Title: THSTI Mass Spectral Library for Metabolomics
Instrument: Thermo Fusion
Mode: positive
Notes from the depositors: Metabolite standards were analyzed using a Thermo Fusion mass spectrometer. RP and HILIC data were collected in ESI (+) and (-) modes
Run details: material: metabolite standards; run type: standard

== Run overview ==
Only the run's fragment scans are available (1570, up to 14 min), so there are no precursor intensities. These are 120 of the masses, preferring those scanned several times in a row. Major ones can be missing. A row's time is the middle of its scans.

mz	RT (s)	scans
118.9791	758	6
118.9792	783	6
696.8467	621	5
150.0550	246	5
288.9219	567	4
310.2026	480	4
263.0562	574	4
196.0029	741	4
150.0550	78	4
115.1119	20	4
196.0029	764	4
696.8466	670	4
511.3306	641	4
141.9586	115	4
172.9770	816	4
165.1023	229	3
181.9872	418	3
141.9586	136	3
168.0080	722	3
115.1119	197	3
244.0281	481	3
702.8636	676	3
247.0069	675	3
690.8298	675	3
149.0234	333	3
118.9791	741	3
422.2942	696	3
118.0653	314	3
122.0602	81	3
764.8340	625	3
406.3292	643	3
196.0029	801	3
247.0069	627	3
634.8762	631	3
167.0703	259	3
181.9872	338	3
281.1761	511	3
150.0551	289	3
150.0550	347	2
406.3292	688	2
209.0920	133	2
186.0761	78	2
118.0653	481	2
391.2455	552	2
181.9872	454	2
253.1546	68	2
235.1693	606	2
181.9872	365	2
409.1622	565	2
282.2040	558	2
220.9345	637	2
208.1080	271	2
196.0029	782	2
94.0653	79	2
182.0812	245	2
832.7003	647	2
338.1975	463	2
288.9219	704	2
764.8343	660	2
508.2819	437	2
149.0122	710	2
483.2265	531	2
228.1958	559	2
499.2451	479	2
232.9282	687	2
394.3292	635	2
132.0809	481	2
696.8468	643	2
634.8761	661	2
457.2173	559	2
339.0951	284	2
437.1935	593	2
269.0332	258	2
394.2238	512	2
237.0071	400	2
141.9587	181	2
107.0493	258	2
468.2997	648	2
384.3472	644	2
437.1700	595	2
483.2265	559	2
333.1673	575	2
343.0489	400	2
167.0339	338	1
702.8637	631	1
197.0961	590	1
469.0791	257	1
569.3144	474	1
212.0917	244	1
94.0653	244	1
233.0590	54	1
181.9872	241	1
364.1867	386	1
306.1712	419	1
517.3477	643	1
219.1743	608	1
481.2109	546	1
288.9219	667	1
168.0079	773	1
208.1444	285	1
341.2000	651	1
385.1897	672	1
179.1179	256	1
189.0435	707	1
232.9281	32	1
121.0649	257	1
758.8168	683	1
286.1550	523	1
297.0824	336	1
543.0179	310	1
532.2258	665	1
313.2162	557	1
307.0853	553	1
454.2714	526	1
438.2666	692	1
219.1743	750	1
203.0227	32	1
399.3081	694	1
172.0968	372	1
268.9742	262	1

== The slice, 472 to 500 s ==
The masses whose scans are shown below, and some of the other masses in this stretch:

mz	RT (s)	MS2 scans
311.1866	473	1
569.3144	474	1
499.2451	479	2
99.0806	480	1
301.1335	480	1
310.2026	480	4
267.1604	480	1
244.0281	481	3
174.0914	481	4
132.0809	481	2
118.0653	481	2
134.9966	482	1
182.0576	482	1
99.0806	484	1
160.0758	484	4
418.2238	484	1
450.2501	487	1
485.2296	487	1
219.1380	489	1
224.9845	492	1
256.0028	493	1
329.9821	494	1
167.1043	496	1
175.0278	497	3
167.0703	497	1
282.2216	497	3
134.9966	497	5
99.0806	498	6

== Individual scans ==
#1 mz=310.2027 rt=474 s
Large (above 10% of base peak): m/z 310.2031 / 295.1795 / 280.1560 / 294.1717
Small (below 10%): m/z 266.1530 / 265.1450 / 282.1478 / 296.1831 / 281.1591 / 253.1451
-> Ion formula C18H24N5+; adduct and structure open. (p = 0.99).
Assigned peaks:
- 310.2031 precursor
- 295.1795 C17H21N5+•
- 294.1717 C17H20N5+ (loss of CH4)
- 280.1560 C16H18N5+ (loss of C2H6)
- 265.1450 C16H17N4+ (loss of C2H7N)

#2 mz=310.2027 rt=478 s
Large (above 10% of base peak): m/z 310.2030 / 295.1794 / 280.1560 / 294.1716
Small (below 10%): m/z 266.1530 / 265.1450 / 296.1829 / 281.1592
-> Ion C18H24N5+, likely [M+H]+ of C18H23N5; structure open. (p = 0.73).
Assigned peaks:
- 310.2030 precursor
- 295.1794 C17H21N5+•
- 294.1716 C17H20N5+ (loss of CH4)
- 280.1560 C16H18N5+ (loss of C2H6)
- 265.1450 C16H17N4+ (loss of C2H7N)

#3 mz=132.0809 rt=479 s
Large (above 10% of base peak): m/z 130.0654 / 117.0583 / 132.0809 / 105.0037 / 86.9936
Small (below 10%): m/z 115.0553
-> Ion formula C9H10N+; adduct and structure open. May be an in-source fragment.

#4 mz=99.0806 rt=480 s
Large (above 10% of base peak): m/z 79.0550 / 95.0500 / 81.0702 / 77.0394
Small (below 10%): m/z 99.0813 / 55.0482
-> Ion C6H11O+, likely [M+H]+ of C6H10O; structure open.

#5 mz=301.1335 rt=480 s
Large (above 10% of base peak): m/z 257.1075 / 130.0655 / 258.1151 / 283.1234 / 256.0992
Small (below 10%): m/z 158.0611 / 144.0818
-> Ion C20H17N2O+, likely [M+H]+ of C20H16N2O; structure open. (p = 0.81).
Candidates for C20H16N2O [M+H]+, with the chance of each:
- N-(4-methoxyphenyl)acridin-9-amine, COc1ccc(Nc2c3ccccc3nc3ccccc23)cc1, p=14%
- 7-methoxy-1-[(E)-2-phenylethenyl]-9H-pyrido[3,4-b]indole, COc1ccc2c(c1)[nH]c1c(C=Cc3ccccc3)nccc12, p=7%
- not listed, p=79%
Assigned peaks:
- 283.1234 C20H15N2+ (loss of H2O)
- 258.1151 C18H14N2+•
- 257.1075 C18H13N2+ (loss of C2H4O)
- 256.0992 C18H12N2+•
- 158.0611 C10H8NO+
- 130.0655 C9H8N+

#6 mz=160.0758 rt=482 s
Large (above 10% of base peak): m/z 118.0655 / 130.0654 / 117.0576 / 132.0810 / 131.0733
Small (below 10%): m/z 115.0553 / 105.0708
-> Indole-3-acetaldehyde, C10H9NO, [M+H]+, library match (level 2). SMILES O=CCc1c[nH]c2ccccc12. Belongs to Organoheterocyclic compounds / Indoles and derivatives.
Assigned peaks:
- 132.0810 C9H10N+ (loss of CO)
- 131.0733 C9H9N+•
- 130.0654 C9H8N+ indolylmethyl (quinolinium)
- 118.0655 C8H8N+ (loss of C2H2O)
- 117.0576 C8H7N+•
- 115.0553 C9H7+ (loss of CH3NO)
- 105.0708 C8H9+ (loss of C2HNO)

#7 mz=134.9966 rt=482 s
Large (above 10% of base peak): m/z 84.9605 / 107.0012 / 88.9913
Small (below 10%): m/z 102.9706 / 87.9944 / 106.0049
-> Reads as calcium adduct ion (CaC2H7O4+). (p = 0.92)

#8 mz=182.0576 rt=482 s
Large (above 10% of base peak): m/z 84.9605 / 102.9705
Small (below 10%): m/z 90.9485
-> Ion formula C10H9NNaO+; adduct and structure open. This ion alone may not settle the call. Some main peaks are unassigned, so the spectrum may be mixed.

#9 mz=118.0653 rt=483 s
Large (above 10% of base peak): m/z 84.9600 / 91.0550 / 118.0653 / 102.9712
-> Ion formula C8H8N+; adduct and structure open.

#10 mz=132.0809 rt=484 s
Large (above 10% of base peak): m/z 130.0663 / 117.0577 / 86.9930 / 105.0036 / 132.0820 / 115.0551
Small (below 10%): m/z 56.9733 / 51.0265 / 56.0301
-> Ion formula C9H10N+; adduct and structure open. May be an in-source fragment.

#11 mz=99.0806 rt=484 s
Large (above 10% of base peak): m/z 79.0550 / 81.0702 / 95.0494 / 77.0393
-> Ion C6H11O+, likely [M+H]+ of C6H10O; structure open.

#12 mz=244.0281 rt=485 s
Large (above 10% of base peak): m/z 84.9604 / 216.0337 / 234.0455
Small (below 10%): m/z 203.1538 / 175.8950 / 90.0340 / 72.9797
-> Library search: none. No formula scored well. Neutral losses: CO to 216.0337. Fragments with one fitting formula: 90.0340 C6H4N+.

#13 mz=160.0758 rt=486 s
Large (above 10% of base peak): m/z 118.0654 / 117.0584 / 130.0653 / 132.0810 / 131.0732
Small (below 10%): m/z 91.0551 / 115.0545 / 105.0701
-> Likely Indole-3-acetaldehyde, O=CCc1c[nH]c2ccccc12 or a close isomer (C10H9NO, [M+H]+). (p = 0.72). Class: Indoles and derivatives.
Candidates for C10H9NO [M+H]+, with the chance of each:
- Indole-3-acetaldehyde, O=CCc1c[nH]c2ccccc12, p=19%
- not listed, p=81%
Assigned peaks:
- 132.0810 C9H10N+ (loss of CO)
- 131.0732 C9H9N+•
- 130.0653 C9H8N+ (loss of CH2O)
- 118.0654 C8H8N+ (loss of C2H2O)
- 117.0584 C8H7N+•
- 115.0545 C9H7+ (loss of CH3NO)
- 105.0701 C8H9+ (loss of C2HNO)
- 91.0551 C7H7+ (loss of C3H3NO)

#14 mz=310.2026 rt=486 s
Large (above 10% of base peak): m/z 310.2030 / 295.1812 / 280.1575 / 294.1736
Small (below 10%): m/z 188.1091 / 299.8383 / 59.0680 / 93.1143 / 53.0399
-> Ion formula C18H24N5+; adduct and structure open.

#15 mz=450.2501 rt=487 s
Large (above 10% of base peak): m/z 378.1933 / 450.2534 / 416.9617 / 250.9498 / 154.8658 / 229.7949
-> Best ion formula, uncertain: C25H32N5O3+. (p = 0.70).
Assigned peaks:
- 450.2534 precursor
- 378.1933 C21H24N5O2+ (loss of C4H8O)

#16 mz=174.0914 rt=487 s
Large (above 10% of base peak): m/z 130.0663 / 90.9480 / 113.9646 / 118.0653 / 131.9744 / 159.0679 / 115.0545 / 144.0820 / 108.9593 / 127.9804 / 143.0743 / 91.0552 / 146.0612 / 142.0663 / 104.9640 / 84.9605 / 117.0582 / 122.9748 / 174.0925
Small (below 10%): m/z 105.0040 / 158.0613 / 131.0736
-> Ion C11H12NO+, likely [M+H]+ of C11H11NO; structure open. (p = 0.84).
Assigned peaks:
- 174.0925 precursor
- 159.0679 C10H9NO+•
- 158.0613 C10H8NO+ (loss of CH4)
- 146.0612 C9H8NO+ (loss of C2H4)
- 144.0820 C10H10N+ (loss of CH2O)
- 143.0743 C10H9N+•
- 142.0663 C10H8N+ (loss of CH4O)
- 130.0663 C9H8N+ (loss of C2H4O)
- 118.0653 C8H8N+ (loss of C3H4O)
- 115.0545 C9H7+ (loss of C2H5NO)
- 91.0552 C7H7+ (loss of C4H5NO)

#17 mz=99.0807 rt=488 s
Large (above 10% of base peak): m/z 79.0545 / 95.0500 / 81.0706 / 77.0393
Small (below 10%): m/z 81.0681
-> Ion C6H11O+, likely [M+H]+ of C6H10O; structure open.

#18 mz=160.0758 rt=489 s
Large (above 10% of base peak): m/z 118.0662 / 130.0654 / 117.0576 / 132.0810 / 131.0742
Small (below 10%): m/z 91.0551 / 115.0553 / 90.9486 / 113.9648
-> Likely Indole-3-acetaldehyde, O=CCc1c[nH]c2ccccc12 or a close isomer (C10H9NO, [M+H]+). (p = 0.72). Class: Indoles and derivatives.
Candidates for C10H9NO [M+H]+, with the chance of each:
- Indole-3-acetaldehyde, O=CCc1c[nH]c2ccccc12, p=19%
- not listed, p=81%
Assigned peaks:
- 132.0810 C9H10N+ (loss of CO)
- 131.0742 C9H9N+•
- 130.0654 C9H8N+ (loss of CH2O)
- 118.0662 C8H8N+ (loss of C2H2O)
- 117.0576 C8H7N+•
- 115.0553 C9H7+ (loss of CH3NO)
- 91.0551 C7H7+ (loss of C3H3NO)

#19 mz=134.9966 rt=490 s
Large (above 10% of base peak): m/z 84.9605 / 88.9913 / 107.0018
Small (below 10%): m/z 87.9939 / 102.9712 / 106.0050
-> Reads as calcium adduct ion (CaC2H7O4+). (p = 0.92)

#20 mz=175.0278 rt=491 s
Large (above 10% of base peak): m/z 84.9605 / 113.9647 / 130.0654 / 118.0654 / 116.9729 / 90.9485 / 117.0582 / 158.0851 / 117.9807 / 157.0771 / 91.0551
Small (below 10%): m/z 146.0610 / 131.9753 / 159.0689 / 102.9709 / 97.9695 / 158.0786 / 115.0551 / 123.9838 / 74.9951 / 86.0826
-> Reads as inorganic or metal-containing ion. (p = 0.80)

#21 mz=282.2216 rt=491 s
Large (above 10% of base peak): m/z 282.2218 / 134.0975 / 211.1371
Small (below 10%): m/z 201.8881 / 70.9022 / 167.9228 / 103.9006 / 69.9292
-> Ion C20H28N+, likely [M+H]+ of C20H27N; structure open. (p = 0.87).
Assigned peaks:
- 282.2218 precursor
- 211.1371 C15H17N+•
- 134.0975 C9H12N+

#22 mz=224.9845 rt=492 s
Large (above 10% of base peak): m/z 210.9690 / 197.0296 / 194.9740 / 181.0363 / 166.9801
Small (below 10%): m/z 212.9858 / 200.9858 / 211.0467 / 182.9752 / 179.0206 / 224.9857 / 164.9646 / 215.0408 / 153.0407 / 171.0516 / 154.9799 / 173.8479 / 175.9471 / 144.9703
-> Reads as inorganic or metal-containing ion. (p = 0.65)

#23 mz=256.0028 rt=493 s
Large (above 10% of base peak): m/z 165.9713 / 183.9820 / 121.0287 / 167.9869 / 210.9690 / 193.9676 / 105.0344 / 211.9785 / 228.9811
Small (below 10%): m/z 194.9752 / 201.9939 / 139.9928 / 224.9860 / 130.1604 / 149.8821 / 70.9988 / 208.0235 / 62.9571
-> Reads as iron adduct ion (FeC9H12O5+). (p = 0.81)

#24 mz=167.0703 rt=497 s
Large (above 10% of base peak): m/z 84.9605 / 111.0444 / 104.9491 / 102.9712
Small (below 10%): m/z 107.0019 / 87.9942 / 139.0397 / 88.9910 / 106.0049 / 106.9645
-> Best ion formula, uncertain: C9H11O3+. This spectrum alone may not be enough to confirm it. Some main peaks are unassigned, so the spectrum may be mixed.

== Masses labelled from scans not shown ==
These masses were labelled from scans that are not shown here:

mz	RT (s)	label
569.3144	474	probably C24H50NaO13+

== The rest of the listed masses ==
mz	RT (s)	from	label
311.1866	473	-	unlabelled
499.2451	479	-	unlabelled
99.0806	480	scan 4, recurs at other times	probably C6H10O [M+H]+ (perhaps background, or a peak's tail)
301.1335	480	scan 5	probably C20H16N2O [M+H]+
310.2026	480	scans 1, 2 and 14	probably C18H23N5 [M+H]+
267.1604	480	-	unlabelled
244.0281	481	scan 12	unlabelled
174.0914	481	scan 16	probably C11H11NO [M+H]+
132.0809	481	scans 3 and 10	probably C9H10N+
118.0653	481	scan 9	probably C8H8N+
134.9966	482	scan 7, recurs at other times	probably a calcium adduct ion (perhaps background, or a peak's tail)
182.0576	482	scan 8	probably C10H9NNaO+ (the spectrum may be mixed)
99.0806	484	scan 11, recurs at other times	probably C6H10O [M+H]+ (perhaps background, or a peak's tail)
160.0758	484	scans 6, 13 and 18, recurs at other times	putatively Indole-3-acetaldehyde, C10H9NO [M+H]+ (perhaps background, or a peak's tail)
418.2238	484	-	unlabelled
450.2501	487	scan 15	tentatively C25H32N5O3+
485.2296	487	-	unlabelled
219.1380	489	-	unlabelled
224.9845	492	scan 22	probably an inorganic or metal-containing ion
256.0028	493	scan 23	probably an iron adduct ion
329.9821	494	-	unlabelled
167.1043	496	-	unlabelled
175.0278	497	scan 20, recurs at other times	probably an inorganic or metal-containing ion (perhaps background, or a peak's tail)
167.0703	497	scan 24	tentatively C9H11O3+ (the spectrum may be mixed)
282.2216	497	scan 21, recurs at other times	probably C20H27N [M+H]+ (perhaps background, or a peak's tail)
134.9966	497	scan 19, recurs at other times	probably a calcium adduct ion (perhaps background, or a peak's tail)
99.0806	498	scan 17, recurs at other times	probably C6H10O [M+H]+ (perhaps background, or a peak's tail)